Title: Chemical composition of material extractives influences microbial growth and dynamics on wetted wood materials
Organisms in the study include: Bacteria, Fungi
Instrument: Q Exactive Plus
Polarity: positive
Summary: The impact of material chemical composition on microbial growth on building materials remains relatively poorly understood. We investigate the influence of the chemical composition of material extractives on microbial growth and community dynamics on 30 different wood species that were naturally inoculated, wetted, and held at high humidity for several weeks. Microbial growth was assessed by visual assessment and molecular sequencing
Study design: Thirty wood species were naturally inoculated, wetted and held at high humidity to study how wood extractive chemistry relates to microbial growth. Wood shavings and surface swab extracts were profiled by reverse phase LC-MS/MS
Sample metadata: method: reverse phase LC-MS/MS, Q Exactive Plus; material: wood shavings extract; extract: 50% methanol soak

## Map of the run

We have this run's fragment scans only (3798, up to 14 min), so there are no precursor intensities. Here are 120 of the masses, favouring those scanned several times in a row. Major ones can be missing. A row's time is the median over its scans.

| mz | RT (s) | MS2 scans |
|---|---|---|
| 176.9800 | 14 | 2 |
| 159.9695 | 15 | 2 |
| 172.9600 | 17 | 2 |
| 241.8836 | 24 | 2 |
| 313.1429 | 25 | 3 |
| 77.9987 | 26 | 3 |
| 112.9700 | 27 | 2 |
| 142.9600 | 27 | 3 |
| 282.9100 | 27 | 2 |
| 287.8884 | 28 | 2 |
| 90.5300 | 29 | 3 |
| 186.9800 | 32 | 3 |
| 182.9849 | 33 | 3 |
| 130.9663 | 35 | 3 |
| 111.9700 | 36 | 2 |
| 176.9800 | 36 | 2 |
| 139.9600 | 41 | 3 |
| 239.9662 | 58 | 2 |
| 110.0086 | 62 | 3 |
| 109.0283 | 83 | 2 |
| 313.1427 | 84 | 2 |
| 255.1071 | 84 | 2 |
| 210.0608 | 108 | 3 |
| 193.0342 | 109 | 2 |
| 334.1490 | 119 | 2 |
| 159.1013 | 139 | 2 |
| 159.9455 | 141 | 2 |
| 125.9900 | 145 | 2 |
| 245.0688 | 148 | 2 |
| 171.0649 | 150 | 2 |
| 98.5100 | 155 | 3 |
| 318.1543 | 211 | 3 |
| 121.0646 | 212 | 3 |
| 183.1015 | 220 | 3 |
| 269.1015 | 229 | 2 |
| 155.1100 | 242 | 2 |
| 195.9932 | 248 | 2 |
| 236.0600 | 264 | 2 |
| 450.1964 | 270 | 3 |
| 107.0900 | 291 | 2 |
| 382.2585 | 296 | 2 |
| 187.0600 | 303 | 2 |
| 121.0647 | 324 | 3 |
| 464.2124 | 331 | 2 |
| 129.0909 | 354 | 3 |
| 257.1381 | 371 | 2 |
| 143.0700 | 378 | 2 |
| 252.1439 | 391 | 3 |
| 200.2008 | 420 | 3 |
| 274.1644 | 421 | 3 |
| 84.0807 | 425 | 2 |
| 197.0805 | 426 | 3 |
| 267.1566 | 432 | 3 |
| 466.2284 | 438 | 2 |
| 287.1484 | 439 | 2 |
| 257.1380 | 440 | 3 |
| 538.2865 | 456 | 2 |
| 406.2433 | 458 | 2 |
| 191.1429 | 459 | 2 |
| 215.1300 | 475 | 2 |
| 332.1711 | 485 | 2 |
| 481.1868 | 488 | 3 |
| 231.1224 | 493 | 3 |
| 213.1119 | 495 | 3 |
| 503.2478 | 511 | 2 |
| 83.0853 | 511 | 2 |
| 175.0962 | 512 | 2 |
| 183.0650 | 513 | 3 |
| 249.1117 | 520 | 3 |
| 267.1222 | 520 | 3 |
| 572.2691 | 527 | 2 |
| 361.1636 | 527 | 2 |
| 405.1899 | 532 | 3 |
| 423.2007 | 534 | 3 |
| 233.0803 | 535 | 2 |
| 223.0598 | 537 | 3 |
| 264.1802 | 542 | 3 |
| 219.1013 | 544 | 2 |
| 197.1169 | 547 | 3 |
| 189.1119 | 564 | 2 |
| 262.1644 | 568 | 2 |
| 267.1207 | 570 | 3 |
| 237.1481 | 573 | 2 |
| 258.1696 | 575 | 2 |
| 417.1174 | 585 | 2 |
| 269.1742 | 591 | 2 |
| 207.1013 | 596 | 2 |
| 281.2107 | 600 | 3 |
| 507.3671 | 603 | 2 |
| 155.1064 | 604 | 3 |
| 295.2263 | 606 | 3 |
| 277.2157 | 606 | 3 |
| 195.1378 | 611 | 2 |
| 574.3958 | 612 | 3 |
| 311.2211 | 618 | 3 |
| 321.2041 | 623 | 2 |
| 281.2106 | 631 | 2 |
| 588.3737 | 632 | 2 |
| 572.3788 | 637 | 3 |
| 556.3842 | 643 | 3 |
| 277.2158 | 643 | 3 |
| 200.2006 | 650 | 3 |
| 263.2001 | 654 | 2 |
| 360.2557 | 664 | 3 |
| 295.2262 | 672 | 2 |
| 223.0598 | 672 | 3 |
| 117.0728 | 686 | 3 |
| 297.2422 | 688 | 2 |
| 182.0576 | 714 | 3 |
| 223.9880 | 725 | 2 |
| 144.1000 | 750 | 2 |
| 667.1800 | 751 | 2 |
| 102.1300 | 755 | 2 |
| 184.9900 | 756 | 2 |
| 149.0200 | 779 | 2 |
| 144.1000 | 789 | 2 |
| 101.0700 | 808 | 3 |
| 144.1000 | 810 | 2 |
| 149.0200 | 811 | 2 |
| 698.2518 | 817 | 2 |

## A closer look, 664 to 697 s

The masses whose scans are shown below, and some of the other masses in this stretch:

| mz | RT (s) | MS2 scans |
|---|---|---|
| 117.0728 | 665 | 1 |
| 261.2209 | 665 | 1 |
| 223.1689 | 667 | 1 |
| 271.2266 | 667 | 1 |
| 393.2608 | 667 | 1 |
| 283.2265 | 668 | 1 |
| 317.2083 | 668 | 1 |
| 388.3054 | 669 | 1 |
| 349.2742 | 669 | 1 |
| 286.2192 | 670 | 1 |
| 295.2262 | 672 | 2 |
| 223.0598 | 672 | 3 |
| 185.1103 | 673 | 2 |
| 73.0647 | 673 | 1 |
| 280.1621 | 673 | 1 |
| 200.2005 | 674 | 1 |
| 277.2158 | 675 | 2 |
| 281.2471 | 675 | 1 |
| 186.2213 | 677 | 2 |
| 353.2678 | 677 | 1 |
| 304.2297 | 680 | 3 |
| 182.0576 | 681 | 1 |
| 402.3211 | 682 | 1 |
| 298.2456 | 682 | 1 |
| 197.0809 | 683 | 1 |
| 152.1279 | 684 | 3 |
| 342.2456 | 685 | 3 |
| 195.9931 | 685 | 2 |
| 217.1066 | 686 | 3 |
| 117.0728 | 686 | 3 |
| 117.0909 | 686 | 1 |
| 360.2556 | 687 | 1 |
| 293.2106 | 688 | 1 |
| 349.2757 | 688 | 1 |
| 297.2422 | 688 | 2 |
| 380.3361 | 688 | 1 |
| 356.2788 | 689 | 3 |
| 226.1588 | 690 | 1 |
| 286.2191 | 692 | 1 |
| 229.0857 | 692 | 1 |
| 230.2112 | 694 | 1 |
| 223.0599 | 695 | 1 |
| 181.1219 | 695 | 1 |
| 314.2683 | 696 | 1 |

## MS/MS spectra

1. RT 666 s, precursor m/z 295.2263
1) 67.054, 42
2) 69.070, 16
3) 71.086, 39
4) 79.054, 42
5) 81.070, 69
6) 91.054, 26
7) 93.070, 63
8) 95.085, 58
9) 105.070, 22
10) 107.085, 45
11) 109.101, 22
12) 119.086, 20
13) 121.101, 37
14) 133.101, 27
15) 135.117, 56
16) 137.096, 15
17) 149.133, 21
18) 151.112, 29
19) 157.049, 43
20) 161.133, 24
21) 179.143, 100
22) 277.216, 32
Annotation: Ion C18H31O3+, likely [M+H]+ of C18H30O3; structure open.
Peaks: 67.054 C5H7+; 69.070 C5H9+; 71.086 C5H11+; 79.054 C6H7+; 81.070 C6H9+; 91.054 C7H7+; 93.070 C7H9+; 95.085 C7H11+; 105.070 C8H9+; 107.085 C8H11+; 109.101 C8H13+; 119.086 C9H11+; 121.101 C9H13+; 133.101 C10H13+; 135.117 C10H15+; 137.096 C9H13O+; 149.133 C11H17+; 151.112 C10H15O+; 161.133 C12H17+; 179.143 C12H19O+; 277.216 C18H29O2+

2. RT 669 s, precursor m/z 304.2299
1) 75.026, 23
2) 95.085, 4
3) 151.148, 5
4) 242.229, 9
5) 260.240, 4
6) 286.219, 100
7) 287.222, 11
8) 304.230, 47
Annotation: Precursor loses H2O to 286.219. Tentative formulas, best first: C16H34NO2S+, score 0.52. Top candidate: [M+H]+ of C16H33NO2S. Under C16H34NO2S+: peaks explained: 286.219 C16H32NOS+, 151.148 C11H19+, 95.085 C7H11+, 75.026 C3H7S+. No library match.

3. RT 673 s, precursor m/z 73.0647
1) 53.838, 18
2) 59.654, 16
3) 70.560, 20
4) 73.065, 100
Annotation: Ion formula probably C4H9O+. Possibly formed in the source.

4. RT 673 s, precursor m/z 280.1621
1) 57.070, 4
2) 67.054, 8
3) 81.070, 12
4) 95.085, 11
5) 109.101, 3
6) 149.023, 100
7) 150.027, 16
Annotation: Small ions: 95.085 C7H11+, 81.070 C6H9+, 67.054 C5H7+. Formula: undetermined. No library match.

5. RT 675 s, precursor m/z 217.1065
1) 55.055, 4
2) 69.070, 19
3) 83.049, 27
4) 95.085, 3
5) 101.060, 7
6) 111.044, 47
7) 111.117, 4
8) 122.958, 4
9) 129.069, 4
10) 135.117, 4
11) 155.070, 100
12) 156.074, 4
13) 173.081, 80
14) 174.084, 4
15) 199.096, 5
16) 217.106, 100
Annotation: [M+H]+ of C10H16O5; a weak lead is Lactone G (AA-DEG), O=C1CCCCC(=O)OCCOCCO1 or something close to it.
Chance of each structure: Lactone G (AA-DEG), O=C1CCCCC(=O)OCCOCCO1 as [M+H]+: 0.33; bis(2-hydroxyethyl) hexanedioate, O=C(CCCCC(=O)OCCO)OCCO as [M+H-H2O]+: 0.07; 6-[2-(2-hydroxyethoxy)ethoxy]-6-oxohexanoic acid, O=C(O)CCCCC(=O)OCCOCCO as [M+H-H2O]+: 0.06; other: 0.54
Peaks: 69.070 C5H9+; 83.049 C5H7O+; 101.060 C5H9O2+; 111.044 C6H7O2+; 111.117 C8H15+; 155.070 C8H11O3+; 173.081 C8H13O4+; 199.096 C10H15O4+; 217.106 C10H17O5+ precursor

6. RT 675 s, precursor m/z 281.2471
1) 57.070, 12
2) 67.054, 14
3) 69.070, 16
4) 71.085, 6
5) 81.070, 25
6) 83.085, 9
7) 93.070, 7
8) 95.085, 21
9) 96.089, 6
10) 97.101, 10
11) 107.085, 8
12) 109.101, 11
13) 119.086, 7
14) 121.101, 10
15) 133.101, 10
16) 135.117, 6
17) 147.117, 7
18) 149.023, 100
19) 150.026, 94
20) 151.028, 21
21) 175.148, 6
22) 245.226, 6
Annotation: The ion is C18H33O2+. Much of the strong signal is not assigned to this ion.

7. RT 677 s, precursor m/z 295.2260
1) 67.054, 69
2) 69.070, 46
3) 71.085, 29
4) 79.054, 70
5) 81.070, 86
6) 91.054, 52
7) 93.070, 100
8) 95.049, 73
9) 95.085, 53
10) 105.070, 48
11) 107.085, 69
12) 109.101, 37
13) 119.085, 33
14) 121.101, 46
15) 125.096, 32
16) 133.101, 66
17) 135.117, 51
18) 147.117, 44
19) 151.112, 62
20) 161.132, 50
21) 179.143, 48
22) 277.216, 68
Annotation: Ion C18H31O3+, likely [M+H]+ of C18H30O3; structure open. Class: Fatty Acyls.
Peaks: 67.054 C5H7+; 69.070 C5H9+; 71.085 C5H11+; 79.054 C6H7+; 81.070 C6H9+; 91.054 C7H7+; 93.070 C7H9+; 95.049 C6H7O+; 95.085 C7H11+; 105.070 C8H9+; 107.085 C8H11+; 109.101 C8H13+; 119.085 C9H11+; 121.101 C9H13+; 125.096 C8H13O+; 133.101 C10H13+; 135.117 C10H15+; 147.117 C11H15+; 151.112 C10H15O+; 161.132 C12H17+; 179.143 C12H19O+; 277.216 C18H29O2+

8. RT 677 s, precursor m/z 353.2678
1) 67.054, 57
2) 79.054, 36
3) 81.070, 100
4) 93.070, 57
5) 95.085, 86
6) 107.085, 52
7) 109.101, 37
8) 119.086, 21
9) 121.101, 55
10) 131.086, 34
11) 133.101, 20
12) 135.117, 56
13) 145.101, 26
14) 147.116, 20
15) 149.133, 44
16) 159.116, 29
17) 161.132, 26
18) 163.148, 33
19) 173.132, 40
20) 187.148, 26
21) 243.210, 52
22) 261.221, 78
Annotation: Lipid MG 18:3 (C21H36O4, [M+H]+); chains and positions are not fixed.
Peaks: 67.054 C5H7+; 79.054 C6H7+; 81.070 C6H9+; 93.070 C7H9+; 95.085 C7H11+; 107.085 C8H11+; 109.101 C8H13+; 119.086 C9H11+; 121.101 C9H13+; 131.086 C10H11+; 133.101 C10H13+; 135.117 C10H15+; 145.101 C11H13+; 147.116 C11H15+; 149.133 C11H17+; 159.116 C12H15+; 161.132 C12H17+; 163.148 C12H19+; 173.132 C13H17+; 187.148 C14H19+; 243.210 C18H27+; 261.221 C18H29O+

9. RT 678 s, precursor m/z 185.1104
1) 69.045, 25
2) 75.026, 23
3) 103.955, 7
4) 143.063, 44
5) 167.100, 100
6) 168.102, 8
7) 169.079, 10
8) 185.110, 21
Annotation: Precursor loses H2O to 167.100, C3H6 to 143.063. Small ions: 69.045 C3H5N2+. Formula: undetermined. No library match.

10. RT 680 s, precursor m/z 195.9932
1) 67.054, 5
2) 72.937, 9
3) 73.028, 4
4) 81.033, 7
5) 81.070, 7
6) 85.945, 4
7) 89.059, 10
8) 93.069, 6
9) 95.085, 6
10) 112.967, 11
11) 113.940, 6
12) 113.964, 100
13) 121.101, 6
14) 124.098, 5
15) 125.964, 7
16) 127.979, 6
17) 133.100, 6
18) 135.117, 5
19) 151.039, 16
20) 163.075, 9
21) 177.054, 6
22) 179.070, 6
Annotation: Formula: undetermined. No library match.

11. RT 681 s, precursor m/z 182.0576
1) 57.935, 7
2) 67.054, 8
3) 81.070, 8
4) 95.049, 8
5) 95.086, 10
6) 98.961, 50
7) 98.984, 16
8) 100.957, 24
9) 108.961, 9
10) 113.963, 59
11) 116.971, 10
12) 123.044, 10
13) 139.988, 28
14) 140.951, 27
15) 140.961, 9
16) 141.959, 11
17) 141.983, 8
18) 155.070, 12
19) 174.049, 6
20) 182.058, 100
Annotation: Reads as inorganic or metal-containing ion.

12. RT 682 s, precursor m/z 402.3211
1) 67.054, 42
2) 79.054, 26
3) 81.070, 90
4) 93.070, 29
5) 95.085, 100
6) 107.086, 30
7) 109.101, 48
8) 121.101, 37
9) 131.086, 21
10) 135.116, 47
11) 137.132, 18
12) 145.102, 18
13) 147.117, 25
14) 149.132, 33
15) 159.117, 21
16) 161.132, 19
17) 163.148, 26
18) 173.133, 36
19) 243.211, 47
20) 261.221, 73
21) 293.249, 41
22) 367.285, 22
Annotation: Precursor loses H2O + NH3 to 367.285. Tentative formulas, best first: C22H44NO5+, score 0.69. Under C22H44NO5+: fragments: 367.285 C22H39O4+, 293.249 C19H33O2+, 173.133 C13H17+, 163.148 C12H19+, 161.132 C12H17+, 159.117 C12H15+, 149.132 C11H17+, 147.117 C11H15+, 145.102 C11H13+, 137.132 C10H17+, 135.116 C10H15+, 131.086 C10H11+, 121.101 C9H13+, 109.101 C8H13+, 107.086 C8H11+, 95.085 C7H11+, 93.070 C7H9+, 81.070 C6H9+, 79.054 C6H7+, 67.054 C5H7+. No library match.

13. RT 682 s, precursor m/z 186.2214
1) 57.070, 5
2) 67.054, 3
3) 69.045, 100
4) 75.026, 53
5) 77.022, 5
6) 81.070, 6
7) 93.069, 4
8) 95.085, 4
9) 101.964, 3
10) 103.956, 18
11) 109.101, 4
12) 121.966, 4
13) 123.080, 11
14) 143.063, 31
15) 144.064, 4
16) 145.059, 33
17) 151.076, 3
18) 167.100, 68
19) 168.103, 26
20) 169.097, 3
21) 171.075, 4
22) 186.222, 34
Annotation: Ion formula probably C12H28N+. This spectrum alone may not be enough to confirm it. Much of the strong signal is not assigned to this ion.

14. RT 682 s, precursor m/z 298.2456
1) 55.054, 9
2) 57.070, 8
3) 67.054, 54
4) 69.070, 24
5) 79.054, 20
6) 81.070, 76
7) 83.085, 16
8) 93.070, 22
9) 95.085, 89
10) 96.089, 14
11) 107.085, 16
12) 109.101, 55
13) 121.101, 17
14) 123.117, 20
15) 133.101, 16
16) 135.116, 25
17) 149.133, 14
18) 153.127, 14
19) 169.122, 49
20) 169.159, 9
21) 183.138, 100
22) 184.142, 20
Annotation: Ion formula probably C18H33O3+. The selected precursor is its M+1 isotope peak.

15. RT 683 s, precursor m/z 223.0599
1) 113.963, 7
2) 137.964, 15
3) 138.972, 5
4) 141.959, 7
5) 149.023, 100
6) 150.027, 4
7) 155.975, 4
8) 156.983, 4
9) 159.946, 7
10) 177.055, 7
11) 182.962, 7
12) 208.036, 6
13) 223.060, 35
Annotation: Ion C11H11O5+, likely [M+H]+ of C11H10O5; structure open.
Chance of each structure for C11H10O5 [M+H]+: ethyl 2-(1,3-benzodioxol-5-yl)-2-oxoacetate, CCOC(=O)C(=O)c1ccc2c(c1)OCO2: 0.08; 2-(2-oxopropoxycarbonyl)benzoic acid, CC(=O)COC(=O)c1ccccc1C(=O)O: 0.07; 2-(oxiran-2-ylmethoxycarbonyl)benzoic acid, O=C(O)c1ccccc1C(=O)OCC1CO1: 0.04; other: 0.81
Peaks: 149.023 C8H5O3+; 177.055 C10H9O3+; 223.060 C11H11O5+ precursor

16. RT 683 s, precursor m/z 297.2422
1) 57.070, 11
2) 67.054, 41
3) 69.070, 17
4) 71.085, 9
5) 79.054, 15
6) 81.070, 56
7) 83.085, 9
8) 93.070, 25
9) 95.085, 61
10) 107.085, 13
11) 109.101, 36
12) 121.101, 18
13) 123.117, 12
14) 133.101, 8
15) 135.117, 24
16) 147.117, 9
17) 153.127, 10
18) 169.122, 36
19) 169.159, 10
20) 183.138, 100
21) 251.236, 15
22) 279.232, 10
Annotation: The ion is C18H33O3+.
Peaks: 57.070 C4H9+; 67.054 C5H7+; 69.070 C5H9+; 71.085 C5H11+; 79.054 C6H7+; 81.070 C6H9+; 83.085 C6H11+; 93.070 C7H9+; 95.085 C7H11+; 107.085 C8H11+; 109.101 C8H13+; 121.101 C9H13+; 123.117 C9H15+; 133.101 C10H13+; 135.117 C10H15+; 147.117 C11H15+; 153.127 C10H17O+; 169.122 C10H17O2+; 169.159 C11H21O+; 183.138 C11H19O2+; 251.236 C17H31O+; 279.232 C18H31O2+

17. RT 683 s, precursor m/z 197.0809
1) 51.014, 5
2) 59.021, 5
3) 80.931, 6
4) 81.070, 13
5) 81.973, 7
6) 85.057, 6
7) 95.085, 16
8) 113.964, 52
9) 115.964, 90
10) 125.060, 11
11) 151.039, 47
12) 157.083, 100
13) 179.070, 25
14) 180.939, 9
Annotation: Ion C10H13O4+, likely [M+H]+ of C10H12O4; structure open. Much of the strong signal is not assigned to this ion.

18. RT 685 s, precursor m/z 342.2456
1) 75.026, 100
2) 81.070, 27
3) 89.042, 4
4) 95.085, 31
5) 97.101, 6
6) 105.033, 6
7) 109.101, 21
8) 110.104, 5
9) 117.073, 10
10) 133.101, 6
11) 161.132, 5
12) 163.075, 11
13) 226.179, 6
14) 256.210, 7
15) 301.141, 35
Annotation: Small ions: 133.101 C10H13+, 109.101 C8H13+, 97.101 C7H13+, 95.085 C7H11+, 81.070 C6H9+. Formula: undetermined. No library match.

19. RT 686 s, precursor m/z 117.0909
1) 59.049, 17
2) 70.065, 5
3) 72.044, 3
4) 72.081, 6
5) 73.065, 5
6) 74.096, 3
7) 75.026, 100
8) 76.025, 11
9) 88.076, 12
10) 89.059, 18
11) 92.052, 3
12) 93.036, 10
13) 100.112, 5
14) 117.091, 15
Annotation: The ion is C6H13O2+. Possibly formed in the source. Much of the strong signal is not assigned to this ion.

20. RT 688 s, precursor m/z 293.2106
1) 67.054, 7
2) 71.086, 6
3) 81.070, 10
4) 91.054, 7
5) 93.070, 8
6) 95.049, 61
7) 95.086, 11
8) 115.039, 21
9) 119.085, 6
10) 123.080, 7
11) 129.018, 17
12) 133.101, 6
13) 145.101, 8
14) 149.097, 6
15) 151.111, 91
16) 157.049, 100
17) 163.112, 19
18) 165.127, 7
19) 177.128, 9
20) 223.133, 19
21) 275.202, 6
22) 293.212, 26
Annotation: The ion is C18H29O3+.
Peaks: 67.054 C5H7+; 71.086 C5H11+; 81.070 C6H9+; 91.054 C7H7+; 93.070 C7H9+; 95.049 C6H7O+; 95.086 C7H11+; 115.039 C5H7O3+; 119.085 C9H11+; 123.080 C8H11O+; 133.101 C10H13+; 145.101 C11H13+; 149.097 C10H13O+; 151.111 C10H15O+; 163.112 C11H15O+; 165.127 C11H17O+; 177.128 C12H17O+; 223.133 C13H19O3+; 293.212 C18H29O3+ precursor

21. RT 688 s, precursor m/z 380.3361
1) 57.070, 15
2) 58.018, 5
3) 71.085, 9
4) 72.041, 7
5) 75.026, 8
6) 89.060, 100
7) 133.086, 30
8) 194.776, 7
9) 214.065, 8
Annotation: [M+NH4]+ of C20H42O5; probably 3,6,9,12-Tetraoxatetracosan-1-ol, CCCCCCCCCCCCOCCOCCOCCOCCO or a near isomer.
Peaks: 57.070 C4H9+; 71.085 C5H11+

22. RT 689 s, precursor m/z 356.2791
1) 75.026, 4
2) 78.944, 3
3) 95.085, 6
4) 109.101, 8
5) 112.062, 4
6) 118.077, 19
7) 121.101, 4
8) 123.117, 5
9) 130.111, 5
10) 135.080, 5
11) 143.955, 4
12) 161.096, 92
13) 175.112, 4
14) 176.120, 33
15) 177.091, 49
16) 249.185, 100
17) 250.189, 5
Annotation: Ion formula probably C20H38NO4+.
Peaks: 95.085 C7H11+; 109.101 C8H13+; 118.077 C9H10+•; 121.101 C9H13+; 123.117 C9H15+; 135.080 C9H11O+; 161.096 C11H13O+; 175.112 C12H15O+; 176.120 C12H16O+•; 177.091 C11H13O2+

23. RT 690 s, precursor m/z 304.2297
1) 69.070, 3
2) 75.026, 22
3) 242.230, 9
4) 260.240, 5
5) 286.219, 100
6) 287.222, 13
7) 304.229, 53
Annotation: Precursor loses H2O to 286.219. Tentative formulas, best first: C16H34NO2S+, score 0.51. Top candidate: [M+H]+ of C16H33NO2S. Under C16H34NO2S+: assigned product ions: 286.219 C16H32NOS+, 260.240 C15H34NS+, 75.026 C3H7S+. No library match.

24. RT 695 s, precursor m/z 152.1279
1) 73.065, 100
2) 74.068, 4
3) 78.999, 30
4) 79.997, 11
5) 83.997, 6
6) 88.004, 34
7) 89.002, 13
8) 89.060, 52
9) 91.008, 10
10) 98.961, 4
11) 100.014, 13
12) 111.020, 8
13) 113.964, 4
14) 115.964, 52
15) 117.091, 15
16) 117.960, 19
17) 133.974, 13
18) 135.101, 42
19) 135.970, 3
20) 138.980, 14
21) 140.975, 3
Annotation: Tentatively 2-(2-Ethoxyethoxy)ethanol, CCOCCOCCO (C6H14O3, [M+NH4]+). Much of the strong signal is not assigned to this ion.

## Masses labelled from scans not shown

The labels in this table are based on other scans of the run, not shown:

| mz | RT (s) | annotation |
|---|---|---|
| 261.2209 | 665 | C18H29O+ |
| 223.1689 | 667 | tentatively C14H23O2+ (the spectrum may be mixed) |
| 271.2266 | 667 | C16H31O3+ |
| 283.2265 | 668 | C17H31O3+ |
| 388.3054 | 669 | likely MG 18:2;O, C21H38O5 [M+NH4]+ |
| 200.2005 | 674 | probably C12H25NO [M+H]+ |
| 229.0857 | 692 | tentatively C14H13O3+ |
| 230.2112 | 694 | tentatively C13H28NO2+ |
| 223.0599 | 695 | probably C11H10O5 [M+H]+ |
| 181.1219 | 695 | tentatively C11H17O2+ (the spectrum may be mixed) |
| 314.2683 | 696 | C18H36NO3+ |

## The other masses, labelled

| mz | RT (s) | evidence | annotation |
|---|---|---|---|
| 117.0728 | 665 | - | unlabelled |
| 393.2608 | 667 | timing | probably [M+Na]+ of the molecule that gives 388.3054 (likely MG 18:2;O) |
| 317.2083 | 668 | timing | probably [M+Na]+ of the molecule that gives 295.2262 (C18H30O3) |
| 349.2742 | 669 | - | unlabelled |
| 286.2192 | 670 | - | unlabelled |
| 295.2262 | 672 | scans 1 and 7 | probably C18H30O3 [M+H]+ |
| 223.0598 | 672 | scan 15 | probably C11H10O5 [M+H]+ |
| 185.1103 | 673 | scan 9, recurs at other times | unlabelled (perhaps background, or a peak's tail) |
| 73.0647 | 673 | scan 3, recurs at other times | tentatively C4H9O+ (perhaps background, or a peak's tail) |
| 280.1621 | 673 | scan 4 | unlabelled |
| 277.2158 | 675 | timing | probably [M+H-H2O]+ of the molecule that gives 295.2262 (C18H30O3) |
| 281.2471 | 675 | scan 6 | probably C18H33O2+ (the spectrum may be mixed) |
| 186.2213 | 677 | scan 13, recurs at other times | tentatively C12H28N+ (the spectrum may be mixed) (perhaps background, or a peak's tail) |
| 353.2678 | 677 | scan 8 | MG 18:3, C21H36O4 [M+H]+ |
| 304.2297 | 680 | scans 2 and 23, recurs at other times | unlabelled (perhaps background, or a peak's tail) |
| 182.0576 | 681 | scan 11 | probably an inorganic or metal-containing ion |
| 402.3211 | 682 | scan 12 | unlabelled |
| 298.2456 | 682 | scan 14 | perhaps an isotope peak of C18H33O3+ |
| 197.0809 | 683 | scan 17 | probably C10H12O4 [M+H]+ (the spectrum may be mixed) |
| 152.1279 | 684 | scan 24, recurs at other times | tentatively 2-(2-Ethoxyethoxy)ethanol, C6H14O3 [M+NH4]+ (the spectrum may be mixed), usually a lab contaminant (perhaps background, or a peak's tail) |
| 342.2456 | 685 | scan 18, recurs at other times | unlabelled (perhaps background, or a peak's tail) |
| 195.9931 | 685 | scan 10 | unlabelled |
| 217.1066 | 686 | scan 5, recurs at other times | tentatively Lactone G (AA-DEG) or an isomer, C10H16O5 [M+H]+, usually a lab contaminant (perhaps background, or a peak's tail) |
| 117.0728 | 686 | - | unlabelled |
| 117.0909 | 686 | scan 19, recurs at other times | probably C6H13O2+ (the spectrum may be mixed) (perhaps background, or a peak's tail) |
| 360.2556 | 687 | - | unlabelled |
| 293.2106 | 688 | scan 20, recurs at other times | C18H29O3+ (perhaps background, or a peak's tail) |
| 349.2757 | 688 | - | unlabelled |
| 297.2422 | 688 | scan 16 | C18H33O3+ |
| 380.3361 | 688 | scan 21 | likely 3,6,9,12-Tetraoxatetracosan-1-ol or an isomer, C20H42O5 [M+NH4]+, usually a lab contaminant |
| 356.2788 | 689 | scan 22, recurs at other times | tentatively C20H38NO4+ (perhaps background, or a peak's tail) |
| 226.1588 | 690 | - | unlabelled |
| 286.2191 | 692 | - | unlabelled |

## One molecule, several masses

- At 669 s, 2 masses probably come from one molecule, likely MG 18:2;O (C21H38O5): 388.3054 [M+NH4]+ and 393.2608 [M+Na]+.
- At 672 s, 3 masses probably come from one molecule, C18H30O3: 295.2262 [M+H]+, 317.2083 [M+Na]+ and 277.2158 [M+H-H2O]+.